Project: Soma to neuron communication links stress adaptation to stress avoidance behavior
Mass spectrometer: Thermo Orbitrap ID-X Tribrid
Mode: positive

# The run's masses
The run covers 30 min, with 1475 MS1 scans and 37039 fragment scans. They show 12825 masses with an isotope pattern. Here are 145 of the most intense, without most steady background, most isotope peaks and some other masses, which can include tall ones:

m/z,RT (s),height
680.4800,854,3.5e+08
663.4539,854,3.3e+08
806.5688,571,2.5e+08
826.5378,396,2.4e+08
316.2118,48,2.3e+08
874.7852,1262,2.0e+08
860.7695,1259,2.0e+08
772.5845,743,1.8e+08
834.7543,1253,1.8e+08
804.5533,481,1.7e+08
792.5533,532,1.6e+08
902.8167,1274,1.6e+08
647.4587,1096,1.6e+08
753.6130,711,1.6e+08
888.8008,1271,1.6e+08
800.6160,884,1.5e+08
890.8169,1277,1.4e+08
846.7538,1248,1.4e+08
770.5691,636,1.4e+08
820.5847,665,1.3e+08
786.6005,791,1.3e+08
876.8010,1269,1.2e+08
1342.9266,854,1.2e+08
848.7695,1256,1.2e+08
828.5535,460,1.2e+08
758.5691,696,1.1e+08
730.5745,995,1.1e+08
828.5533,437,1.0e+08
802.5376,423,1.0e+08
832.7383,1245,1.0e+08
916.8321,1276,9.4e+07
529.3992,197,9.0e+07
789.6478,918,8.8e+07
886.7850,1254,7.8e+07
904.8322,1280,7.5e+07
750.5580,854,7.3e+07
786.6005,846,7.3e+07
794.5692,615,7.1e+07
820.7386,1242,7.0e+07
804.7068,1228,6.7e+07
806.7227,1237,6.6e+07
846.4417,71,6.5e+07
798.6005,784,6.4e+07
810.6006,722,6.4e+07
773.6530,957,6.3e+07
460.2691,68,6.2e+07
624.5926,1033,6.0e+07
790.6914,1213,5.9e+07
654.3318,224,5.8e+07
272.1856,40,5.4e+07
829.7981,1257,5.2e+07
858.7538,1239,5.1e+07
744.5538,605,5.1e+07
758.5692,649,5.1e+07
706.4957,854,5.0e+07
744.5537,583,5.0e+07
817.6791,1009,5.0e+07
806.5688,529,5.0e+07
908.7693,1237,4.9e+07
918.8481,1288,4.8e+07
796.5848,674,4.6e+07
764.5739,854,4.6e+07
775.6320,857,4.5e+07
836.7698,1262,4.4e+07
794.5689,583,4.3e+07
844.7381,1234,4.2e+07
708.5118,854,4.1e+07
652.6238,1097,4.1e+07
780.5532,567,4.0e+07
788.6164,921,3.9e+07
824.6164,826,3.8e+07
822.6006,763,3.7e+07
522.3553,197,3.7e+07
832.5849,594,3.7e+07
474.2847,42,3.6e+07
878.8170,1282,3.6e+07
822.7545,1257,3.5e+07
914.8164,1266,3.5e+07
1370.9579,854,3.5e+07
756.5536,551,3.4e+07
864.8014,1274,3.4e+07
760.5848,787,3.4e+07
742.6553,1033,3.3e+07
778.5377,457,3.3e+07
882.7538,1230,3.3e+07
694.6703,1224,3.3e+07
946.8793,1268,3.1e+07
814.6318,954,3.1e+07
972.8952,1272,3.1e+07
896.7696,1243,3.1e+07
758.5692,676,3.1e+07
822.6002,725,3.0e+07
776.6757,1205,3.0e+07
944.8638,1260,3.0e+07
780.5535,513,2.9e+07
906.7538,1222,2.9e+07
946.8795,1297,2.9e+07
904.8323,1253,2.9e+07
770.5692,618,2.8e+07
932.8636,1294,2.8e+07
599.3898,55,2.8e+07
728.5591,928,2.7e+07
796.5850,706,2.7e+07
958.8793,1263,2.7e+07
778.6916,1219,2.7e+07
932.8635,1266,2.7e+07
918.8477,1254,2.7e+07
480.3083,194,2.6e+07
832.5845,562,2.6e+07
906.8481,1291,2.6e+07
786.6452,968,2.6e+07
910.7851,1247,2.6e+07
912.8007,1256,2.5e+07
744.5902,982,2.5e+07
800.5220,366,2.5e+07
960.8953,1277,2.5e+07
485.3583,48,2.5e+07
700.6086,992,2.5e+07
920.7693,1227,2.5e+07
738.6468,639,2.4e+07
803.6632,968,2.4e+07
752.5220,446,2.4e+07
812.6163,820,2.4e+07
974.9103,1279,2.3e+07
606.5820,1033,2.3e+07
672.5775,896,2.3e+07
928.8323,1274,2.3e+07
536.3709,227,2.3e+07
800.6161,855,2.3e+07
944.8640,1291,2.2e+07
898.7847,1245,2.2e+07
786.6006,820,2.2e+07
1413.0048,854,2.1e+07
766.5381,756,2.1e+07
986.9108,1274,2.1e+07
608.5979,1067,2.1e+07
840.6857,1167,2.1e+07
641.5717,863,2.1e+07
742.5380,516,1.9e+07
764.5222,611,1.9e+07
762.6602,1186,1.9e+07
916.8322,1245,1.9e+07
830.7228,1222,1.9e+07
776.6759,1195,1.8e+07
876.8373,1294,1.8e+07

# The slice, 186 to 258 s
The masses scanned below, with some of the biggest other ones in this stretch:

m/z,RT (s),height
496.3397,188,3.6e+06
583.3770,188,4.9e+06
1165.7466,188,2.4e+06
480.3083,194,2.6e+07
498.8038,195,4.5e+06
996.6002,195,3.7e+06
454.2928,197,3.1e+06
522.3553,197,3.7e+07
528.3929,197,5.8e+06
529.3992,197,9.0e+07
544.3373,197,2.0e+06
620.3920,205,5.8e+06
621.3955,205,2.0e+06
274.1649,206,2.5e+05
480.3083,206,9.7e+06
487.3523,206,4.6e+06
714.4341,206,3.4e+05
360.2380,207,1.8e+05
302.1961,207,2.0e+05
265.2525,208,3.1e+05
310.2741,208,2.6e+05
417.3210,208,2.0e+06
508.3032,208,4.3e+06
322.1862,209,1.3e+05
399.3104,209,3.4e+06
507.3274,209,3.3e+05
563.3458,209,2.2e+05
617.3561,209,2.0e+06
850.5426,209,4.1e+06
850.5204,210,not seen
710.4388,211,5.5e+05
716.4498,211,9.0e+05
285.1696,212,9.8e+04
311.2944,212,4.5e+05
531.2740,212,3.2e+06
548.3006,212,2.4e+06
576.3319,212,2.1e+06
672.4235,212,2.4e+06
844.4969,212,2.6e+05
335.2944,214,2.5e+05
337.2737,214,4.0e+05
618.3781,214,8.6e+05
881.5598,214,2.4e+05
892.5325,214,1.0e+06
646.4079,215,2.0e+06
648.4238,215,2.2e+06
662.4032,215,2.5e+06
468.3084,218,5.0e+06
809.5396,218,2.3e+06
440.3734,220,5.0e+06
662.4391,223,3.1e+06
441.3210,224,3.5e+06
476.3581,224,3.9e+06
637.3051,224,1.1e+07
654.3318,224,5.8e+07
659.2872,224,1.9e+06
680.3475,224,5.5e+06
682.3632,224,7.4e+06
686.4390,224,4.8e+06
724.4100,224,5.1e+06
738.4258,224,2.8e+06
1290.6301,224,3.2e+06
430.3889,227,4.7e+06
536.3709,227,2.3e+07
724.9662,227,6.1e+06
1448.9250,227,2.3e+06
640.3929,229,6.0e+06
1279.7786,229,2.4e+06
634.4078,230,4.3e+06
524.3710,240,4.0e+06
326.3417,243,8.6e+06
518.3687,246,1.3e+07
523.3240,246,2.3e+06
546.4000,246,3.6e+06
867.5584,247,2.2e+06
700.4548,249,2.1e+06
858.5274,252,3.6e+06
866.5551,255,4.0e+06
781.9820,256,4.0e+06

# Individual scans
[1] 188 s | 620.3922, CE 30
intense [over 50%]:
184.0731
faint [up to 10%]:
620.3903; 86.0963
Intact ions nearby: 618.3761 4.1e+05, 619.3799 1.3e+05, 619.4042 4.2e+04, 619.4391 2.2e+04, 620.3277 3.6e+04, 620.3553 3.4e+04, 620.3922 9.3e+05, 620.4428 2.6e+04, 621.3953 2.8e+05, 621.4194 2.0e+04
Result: Best ion formula, uncertain: C31H59NO9P+.
Assigned peaks:
- 184.0731 C5H15NO4P+
- 620.3903 C31H59NO9P+ (precursor)

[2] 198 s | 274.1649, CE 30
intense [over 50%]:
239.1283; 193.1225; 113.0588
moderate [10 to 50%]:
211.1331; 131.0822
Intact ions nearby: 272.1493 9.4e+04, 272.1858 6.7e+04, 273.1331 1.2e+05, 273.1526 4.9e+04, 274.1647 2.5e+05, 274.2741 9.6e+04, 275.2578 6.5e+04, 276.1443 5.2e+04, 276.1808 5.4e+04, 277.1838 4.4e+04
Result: Best ion formula, uncertain: C13H24NO5+. Confidence 0.87.
Assigned peaks:
- 113.0588 C6H9O2+ (C7H15NO3 lost)
- 193.1225 C12H17O2+
- 211.1331 C12H19O3+ (CH5NO2 lost)
- 239.1283 C13H19O4+ (H2O + NH3 lost)

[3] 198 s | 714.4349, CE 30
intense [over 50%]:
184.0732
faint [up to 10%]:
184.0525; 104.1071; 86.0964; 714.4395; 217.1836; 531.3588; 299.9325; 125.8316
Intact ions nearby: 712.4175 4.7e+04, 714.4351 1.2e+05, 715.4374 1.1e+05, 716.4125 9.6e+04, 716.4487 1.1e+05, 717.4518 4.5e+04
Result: Tentatively the lipid PS 31:4 (C37H64NO10P, [M+H]+). This scan alone may not settle the call. Confidence 0.67.
Assigned peaks:
- 104.1071 C5H14NO+
- 184.0732 C5H15NO4P+
- 714.4395 C37H65NO10P+ (precursor)

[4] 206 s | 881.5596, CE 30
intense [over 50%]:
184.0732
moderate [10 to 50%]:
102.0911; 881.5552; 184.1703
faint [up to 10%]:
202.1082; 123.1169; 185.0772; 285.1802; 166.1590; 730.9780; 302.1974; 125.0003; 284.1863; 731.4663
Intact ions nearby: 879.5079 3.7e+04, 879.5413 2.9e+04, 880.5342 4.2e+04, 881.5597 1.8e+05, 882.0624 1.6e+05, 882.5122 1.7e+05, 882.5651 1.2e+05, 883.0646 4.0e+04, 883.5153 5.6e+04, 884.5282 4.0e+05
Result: Low-mass fragments fit 123.1169 C9H15+, 102.0911 C5H12NO+.

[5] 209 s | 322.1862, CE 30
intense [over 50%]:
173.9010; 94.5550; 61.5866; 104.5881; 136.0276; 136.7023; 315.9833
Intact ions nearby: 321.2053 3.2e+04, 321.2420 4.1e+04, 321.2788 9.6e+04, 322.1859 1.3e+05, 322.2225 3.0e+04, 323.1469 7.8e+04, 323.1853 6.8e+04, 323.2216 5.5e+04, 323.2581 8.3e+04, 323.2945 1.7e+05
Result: The ion is C14H28NO7+. This scan alone may not settle the call. Much of the strong signal is not assigned to this ion.

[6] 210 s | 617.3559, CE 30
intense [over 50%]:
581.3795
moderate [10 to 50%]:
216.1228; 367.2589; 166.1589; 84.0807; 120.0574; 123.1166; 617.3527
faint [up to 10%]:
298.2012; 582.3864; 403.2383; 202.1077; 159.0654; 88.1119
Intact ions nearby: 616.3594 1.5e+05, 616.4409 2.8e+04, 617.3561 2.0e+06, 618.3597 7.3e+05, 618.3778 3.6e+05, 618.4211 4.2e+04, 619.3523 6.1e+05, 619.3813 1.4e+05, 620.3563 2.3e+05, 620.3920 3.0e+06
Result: Losses from the precursor: HCl to 581.3795. Low-mass fragments fit 166.1589 C11H20N+, 123.1166 C9H15+, 84.0807 C5H10N+. Commonly read as 84.0807 (lysine or pipecolate immonium), though other structures fit.

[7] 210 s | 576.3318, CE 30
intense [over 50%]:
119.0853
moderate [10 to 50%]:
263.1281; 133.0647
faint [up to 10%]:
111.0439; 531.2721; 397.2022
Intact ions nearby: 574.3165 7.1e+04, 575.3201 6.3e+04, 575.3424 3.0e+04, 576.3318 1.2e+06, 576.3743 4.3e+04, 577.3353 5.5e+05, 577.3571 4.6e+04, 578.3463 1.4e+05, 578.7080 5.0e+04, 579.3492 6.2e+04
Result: Formula candidates: C35H46NO6+, score 0.85. Under C35H46NO6+: peaks explained: 263.1281 C15H19O4+, 133.0647 C9H9O+, 119.0853 C9H11+.

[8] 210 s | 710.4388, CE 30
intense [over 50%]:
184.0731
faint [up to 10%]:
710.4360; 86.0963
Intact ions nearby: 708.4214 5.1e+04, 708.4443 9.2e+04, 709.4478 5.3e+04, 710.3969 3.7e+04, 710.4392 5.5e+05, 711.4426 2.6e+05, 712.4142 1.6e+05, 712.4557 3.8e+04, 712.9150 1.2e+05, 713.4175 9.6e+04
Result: Tentatively the lipid PS O-32:6 (C38H64NO9P, [M+H]+). This scan alone may not settle the call. Confidence 0.67.
Assigned peaks:
- 184.0731 C5H15NO4P+
- 710.4360 C38H65NO9P+ (precursor)

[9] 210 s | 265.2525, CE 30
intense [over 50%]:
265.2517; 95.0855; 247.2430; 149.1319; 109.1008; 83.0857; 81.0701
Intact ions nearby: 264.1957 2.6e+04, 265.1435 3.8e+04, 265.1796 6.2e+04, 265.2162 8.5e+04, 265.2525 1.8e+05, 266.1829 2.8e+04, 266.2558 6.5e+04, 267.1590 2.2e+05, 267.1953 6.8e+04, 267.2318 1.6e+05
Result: The ion is C18H33O+. Confidence 1.00.
Assigned peaks:
- 81.0701 C6H9+ (C12H24O lost)
- 83.0857 C6H11+ (C12H22O lost)
- 95.0855 C7H11+ (C11H22O lost)
- 109.1008 C8H13+ (C10H20O lost)
- 149.1319 C11H17+ (C7H16O lost)
- 265.2517 C18H33O+ (precursor)

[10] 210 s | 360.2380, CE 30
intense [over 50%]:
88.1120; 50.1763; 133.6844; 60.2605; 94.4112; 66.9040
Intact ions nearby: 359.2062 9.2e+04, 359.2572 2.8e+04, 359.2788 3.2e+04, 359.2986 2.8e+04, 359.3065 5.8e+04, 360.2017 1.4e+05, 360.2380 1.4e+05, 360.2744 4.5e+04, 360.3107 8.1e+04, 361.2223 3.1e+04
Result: Best ion formula, uncertain: C18H34NO6+. This scan alone may not settle the call. Much of the strong signal is not assigned to this ion. The spectrum may be mixed.

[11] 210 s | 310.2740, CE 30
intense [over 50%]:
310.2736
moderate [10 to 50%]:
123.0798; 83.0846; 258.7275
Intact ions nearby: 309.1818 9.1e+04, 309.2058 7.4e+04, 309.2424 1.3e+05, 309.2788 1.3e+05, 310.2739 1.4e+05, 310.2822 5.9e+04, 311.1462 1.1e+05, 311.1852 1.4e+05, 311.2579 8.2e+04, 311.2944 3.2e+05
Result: The ion is C19H36NO2+. Confidence 1.00.
Assigned peaks:
- 83.0846 C6H11+
- 123.0798 C8H11O+ (C11H25NO lost)
- 310.2736 C19H36NO2+ (precursor)

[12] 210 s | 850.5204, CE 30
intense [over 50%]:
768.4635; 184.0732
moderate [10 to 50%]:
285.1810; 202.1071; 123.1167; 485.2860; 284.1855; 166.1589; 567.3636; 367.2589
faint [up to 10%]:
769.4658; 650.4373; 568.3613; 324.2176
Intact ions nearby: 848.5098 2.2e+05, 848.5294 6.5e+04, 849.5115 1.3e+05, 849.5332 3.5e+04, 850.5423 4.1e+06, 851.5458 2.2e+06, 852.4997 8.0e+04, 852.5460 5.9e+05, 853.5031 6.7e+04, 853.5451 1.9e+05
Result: Best ion formula, uncertain: C46H77NO11P+. This scan alone may not settle the call. Confidence 0.66.
Assigned peaks:
- 123.1167 C9H15+
- 166.1589 C11H20N+
- 184.0732 C5H15NO4P+
- 202.1071 C9H16NO4+
- 284.1855 C15H26NO4+
- 485.2860 C22H46O9P+
- 567.3636 C28H56O9P+
- 650.4373 C33H65NO9P+

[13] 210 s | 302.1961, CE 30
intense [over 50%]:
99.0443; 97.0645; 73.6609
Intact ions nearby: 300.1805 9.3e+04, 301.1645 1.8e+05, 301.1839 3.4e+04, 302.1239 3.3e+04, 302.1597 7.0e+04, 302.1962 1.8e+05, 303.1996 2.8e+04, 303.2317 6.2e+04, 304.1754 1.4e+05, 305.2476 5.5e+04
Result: The ion is C15H28NO5+. Confidence 0.97.
Assigned peaks:
- 97.0645 C6H9O+
- 99.0443 C5H7O2+

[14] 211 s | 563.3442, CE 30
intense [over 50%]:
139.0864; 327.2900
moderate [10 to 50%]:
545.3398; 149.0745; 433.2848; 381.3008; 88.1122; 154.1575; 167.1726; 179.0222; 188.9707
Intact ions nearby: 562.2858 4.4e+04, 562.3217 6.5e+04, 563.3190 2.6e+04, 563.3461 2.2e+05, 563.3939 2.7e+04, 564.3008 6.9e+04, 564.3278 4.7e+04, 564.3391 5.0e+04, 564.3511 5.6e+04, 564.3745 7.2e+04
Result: Low-mass fragments fit 139.0864 C7H11N2O+, 88.1122 C5H14N+.

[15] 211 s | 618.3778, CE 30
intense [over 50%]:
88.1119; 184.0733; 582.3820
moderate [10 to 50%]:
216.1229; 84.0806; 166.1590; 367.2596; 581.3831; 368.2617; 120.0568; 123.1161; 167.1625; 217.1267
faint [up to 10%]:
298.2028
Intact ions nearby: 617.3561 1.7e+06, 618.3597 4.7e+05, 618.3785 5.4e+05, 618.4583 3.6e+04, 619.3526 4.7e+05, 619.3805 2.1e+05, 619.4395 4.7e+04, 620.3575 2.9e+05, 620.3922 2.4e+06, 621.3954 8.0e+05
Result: Tentatively the lipid PE 26:3;O (C31H56NO9P, [M+H]+). This scan alone may not settle the call. Confidence 0.66.
Assigned peaks:
- 84.0806 C5H10N+
- 88.1119 C5H14N+
- 123.1161 C9H15+
- 166.1590 C11H20N+
- 184.0733 C5H15NO4P+
- 216.1229 C10H18NO4+
- 367.2596 C18H40O5P+

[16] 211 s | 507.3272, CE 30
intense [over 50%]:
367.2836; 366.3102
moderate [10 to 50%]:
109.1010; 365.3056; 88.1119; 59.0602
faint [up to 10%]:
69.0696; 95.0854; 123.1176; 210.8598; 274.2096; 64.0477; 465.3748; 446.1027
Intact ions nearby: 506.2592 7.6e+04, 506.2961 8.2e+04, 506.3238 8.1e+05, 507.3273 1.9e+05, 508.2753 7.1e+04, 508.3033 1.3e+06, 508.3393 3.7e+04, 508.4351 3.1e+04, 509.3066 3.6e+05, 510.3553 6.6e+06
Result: Likely the lipid LPE 20:2 (C25H48NO7P, [M+H]+). What was isolated is the M+1 isotope of that ion. Confidence 0.83.

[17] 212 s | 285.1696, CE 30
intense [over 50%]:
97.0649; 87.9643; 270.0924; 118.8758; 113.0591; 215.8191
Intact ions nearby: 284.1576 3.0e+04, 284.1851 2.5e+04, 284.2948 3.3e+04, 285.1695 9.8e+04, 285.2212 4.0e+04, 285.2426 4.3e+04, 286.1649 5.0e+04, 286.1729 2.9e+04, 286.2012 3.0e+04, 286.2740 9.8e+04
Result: Best ion formula, uncertain: C15H25O5+. This scan alone may not settle the call. Much of the strong signal is not assigned to this ion.

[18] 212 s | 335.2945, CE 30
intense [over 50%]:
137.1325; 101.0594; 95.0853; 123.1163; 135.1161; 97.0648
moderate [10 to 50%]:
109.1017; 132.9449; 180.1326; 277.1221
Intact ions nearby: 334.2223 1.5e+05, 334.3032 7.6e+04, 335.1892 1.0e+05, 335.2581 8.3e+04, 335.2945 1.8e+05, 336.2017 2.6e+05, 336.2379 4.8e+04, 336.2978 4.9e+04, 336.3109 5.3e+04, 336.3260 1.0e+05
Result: Tentatively the lipid FA 22:3 (C22H38O2, [M+H]+). Confidence 0.58. The spectrum may be mixed.
Assigned peaks:
- 95.0853 C7H11+
- 97.0648 C6H9O+
- 101.0594 C5H9O2+
- 109.1017 C8H13+
- 123.1163 C9H15+
- 135.1161 C10H15+
- 137.1325 C10H17+ (C12H22O2 lost)

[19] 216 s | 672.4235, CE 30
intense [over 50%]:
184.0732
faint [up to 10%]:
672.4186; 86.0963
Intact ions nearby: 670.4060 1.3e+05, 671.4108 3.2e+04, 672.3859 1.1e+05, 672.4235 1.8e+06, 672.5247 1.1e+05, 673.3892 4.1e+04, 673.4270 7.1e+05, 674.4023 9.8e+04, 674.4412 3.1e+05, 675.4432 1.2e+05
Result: The ion is C35H63NO9P+. Confidence 0.96.
Assigned peaks:
- 184.0732 C5H15NO4P+
- 672.4186 C35H63NO9P+ (precursor)

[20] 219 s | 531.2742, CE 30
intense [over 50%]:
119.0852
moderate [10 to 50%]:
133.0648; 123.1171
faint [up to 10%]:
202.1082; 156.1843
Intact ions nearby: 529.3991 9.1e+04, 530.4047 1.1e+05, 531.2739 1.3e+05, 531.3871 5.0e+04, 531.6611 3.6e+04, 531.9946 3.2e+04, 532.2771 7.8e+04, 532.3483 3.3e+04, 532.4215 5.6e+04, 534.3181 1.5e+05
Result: Low-mass fragments fit 123.1171 C9H15+, 119.0852 C9H11+.

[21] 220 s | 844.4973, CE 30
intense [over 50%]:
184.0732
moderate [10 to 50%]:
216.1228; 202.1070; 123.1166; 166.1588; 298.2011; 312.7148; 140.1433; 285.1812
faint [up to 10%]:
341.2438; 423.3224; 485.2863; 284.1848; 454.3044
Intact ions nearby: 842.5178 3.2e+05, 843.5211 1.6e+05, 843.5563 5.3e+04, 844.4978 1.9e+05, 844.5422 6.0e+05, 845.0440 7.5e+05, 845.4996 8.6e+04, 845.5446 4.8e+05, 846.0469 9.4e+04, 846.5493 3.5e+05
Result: Low-mass fragments fit 166.1588 C11H20N+, 140.1433 C9H18N+, 123.1166 C9H15+. The spectrum may be mixed.

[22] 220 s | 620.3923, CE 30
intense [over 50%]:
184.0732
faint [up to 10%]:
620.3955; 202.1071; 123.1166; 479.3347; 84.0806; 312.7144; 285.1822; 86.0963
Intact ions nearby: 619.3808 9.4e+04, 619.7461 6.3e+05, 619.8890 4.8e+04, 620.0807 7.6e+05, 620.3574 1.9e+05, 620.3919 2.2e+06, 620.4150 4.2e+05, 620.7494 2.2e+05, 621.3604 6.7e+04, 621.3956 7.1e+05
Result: Best ion formula, uncertain: C31H59NO9P+. The spectrum may be mixed.
Assigned peaks:
- 123.1166 C9H15+
- 184.0732 C5H15NO4P+
- 202.1071 C9H16NO4+
- 620.3955 C31H59NO9P+ (precursor)

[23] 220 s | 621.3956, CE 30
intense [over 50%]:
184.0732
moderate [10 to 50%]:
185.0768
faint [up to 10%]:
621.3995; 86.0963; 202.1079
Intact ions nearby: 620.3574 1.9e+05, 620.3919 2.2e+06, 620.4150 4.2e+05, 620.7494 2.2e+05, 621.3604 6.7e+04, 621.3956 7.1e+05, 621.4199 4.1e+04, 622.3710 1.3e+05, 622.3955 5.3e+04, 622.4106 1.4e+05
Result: The ion is C31H59NO9P+. Confidence 0.96. Likely class: Glycerophospholipids. What was isolated is the M+1 isotope of that ion.

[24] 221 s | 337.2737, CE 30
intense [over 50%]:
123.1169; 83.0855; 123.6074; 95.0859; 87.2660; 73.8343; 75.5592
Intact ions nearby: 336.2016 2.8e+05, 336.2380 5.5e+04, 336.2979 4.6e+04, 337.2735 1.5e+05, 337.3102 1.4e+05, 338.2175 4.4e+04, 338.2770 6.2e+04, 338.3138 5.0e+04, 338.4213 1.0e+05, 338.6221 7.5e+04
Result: The ion is C21H37O3+. May be an in-source fragment. Much of the strong signal is not assigned to this ion.

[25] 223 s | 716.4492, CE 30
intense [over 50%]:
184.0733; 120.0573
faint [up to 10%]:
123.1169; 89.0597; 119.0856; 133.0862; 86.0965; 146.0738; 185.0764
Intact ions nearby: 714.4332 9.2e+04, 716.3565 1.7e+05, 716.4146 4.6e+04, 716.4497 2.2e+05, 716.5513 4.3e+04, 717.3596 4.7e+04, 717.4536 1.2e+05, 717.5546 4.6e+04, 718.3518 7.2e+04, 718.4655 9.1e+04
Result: Low-mass fragments fit 123.1169 C9H15+, 119.0856 C9H11+, 89.0597 C4H9O2+. The spectrum may be mixed.

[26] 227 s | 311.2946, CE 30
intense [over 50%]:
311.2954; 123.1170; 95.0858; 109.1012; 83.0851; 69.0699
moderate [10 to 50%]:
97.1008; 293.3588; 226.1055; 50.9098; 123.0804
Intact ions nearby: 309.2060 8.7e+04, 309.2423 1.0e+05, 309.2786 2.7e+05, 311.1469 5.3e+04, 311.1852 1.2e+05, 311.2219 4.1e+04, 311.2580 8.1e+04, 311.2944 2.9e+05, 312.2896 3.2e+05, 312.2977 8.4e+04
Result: The ion is C20H39O2+. Confidence 0.98.
Assigned peaks:
- 69.0699 C5H9+
- 83.0851 C6H11+
- 95.0858 C7H11+
- 97.1008 C7H13+
- 109.1012 C8H13+
- 123.0804 C8H11O+
- 123.1170 C9H15+ (C11H24O2 lost)
- 311.2954 C20H39O2+ (precursor)

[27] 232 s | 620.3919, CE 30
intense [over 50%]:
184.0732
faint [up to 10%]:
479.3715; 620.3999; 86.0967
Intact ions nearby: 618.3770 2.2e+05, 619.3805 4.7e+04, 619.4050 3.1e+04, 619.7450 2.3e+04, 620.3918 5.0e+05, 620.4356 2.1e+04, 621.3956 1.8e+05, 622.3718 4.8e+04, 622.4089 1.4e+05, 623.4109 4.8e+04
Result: The ion is C31H59NO9P+. Confidence 0.96.
Assigned peaks:
- 184.0732 C5H15NO4P+
- 479.3715 C29H51O5+ (C2H8NO4P lost)

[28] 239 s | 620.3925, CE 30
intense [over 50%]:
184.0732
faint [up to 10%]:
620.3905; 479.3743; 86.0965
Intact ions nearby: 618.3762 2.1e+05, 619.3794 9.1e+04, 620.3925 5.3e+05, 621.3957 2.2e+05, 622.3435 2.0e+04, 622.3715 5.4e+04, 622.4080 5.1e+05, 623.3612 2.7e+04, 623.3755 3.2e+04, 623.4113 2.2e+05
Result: The ion is C31H59NO9P+. Confidence 0.96. Likely class: Glycerophospholipids.
Assigned peaks:
- 184.0732 C5H15NO4P+
- 620.3905 C31H59NO9P+ (precursor)

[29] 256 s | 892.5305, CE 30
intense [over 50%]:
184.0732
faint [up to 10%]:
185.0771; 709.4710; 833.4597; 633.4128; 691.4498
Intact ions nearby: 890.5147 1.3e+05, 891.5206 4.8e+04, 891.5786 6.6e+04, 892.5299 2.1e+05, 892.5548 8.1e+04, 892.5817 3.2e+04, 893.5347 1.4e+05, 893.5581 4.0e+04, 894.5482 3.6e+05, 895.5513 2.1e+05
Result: Best ion formula, uncertain: C46H80NNaO12P+. Another ion of the same compound would help confirm this. Confidence 0.79.

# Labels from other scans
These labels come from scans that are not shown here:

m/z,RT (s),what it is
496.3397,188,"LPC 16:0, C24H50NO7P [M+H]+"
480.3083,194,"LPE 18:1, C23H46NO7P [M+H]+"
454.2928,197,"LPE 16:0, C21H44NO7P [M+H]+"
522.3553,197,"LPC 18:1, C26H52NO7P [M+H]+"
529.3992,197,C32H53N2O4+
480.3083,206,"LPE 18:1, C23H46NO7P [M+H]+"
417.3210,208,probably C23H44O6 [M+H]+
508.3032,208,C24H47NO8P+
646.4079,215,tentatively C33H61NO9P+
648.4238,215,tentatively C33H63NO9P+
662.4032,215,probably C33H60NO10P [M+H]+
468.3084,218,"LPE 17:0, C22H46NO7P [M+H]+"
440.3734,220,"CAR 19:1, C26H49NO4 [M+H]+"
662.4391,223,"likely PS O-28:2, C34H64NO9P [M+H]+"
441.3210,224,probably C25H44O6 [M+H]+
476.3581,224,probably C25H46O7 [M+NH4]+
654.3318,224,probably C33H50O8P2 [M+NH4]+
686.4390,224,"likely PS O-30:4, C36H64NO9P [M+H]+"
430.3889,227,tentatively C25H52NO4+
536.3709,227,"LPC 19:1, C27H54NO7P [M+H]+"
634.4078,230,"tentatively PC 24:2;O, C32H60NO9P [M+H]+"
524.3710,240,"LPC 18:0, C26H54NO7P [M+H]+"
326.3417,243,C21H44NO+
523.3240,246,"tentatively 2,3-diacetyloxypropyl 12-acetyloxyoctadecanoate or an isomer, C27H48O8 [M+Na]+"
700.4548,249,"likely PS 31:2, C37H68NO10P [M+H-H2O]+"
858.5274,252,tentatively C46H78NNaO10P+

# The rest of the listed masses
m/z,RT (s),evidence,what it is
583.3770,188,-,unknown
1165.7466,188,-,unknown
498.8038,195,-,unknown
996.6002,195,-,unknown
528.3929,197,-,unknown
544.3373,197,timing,probably [M+Na]+ of the molecule that gives 522.3553 (LPC 18:1)
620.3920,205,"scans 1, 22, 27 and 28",tentatively C31H59NO9P+
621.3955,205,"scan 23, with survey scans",probably an isotope peak of 620.3920
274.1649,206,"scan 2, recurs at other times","tentatively C13H24NO5+ (perhaps background, or a peak's tail)"
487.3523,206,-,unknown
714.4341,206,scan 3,"tentatively PS 31:4, C37H64NO10P [M+H]+"
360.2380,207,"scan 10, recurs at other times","tentatively C18H34NO6+ (the spectrum may be mixed) (perhaps background, or a peak's tail)"
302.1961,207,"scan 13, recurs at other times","C15H28NO5+ (perhaps background, or a peak's tail)"
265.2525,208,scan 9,C18H33O+
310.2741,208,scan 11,C19H36NO2+
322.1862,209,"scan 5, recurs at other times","probably C14H28NO7+ (the spectrum may be mixed) (perhaps background, or a peak's tail)"
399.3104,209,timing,probably [M+H-H2O]+ of the molecule that gives 417.3210 (C23H44O6)
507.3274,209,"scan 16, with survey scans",probably an isotope peak of 506.3236
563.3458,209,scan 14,unknown
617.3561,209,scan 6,unknown
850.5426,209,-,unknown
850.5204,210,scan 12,"tentatively C46H77NO11P+ (not in the survey scan, so doubtful)"
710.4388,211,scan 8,"tentatively PS O-32:6, C38H64NO9P [M+H]+"
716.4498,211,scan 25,unknown
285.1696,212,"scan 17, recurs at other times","tentatively C15H25O5+ (the spectrum may be mixed) (perhaps background, or a peak's tail)"
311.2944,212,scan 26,C20H39O2+
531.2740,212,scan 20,unknown
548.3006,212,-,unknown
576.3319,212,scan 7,unknown
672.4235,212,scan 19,C35H63NO9P+
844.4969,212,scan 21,unknown
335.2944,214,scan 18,"tentatively FA 22:3, C22H38O2 [M+H]+ (the spectrum may be mixed)"
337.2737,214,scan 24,probably C21H37O3+ (the spectrum may be mixed)
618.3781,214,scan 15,"tentatively PE 26:3;O, C31H56NO9P [M+H]+"
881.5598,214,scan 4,unknown
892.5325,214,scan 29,tentatively C46H80NNaO12P+
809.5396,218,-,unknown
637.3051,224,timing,probably [M+H]+ of the molecule that gives 654.3318 (C33H50O8P2)
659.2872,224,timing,probably [M+Na]+ of the molecule that gives 654.3318 (C33H50O8P2)
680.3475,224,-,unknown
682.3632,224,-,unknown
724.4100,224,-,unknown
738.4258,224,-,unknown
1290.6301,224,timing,probably [2M+NH4]+ of the molecule that gives 654.3318 (C33H50O8P2)
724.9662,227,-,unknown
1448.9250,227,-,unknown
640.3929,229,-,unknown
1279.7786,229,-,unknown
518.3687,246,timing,probably [M+NH4]+ of the molecule that gives 523.3240 (C27H48O8)
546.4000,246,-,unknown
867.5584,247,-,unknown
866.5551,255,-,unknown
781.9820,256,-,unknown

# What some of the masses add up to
- At 197 s, 2 masses probably come from one molecule, LPC 18:1 (C26H52NO7P): 522.3553 [M+H]+ and 544.3373 [M+Na]+.
- At 208 s, 2 masses probably come from one molecule, C23H44O6: 417.3210 [M+H]+ and 399.3104 [M+H-H2O]+.
- At 224 s, 4 masses probably come from one molecule, C33H50O8P2: 654.3318 [M+NH4]+, 637.3051 [M+H]+, 659.2872 [M+Na]+ and 1290.6301 [2M+NH4]+.
- At 246 s, 2 masses probably come from one molecule, tentatively 2,3-diacetyloxypropyl 12-acetyloxyoctadecanoate or an isomer (C27H48O8): 523.3240 [M+Na]+ and 518.3687 [M+NH4]+.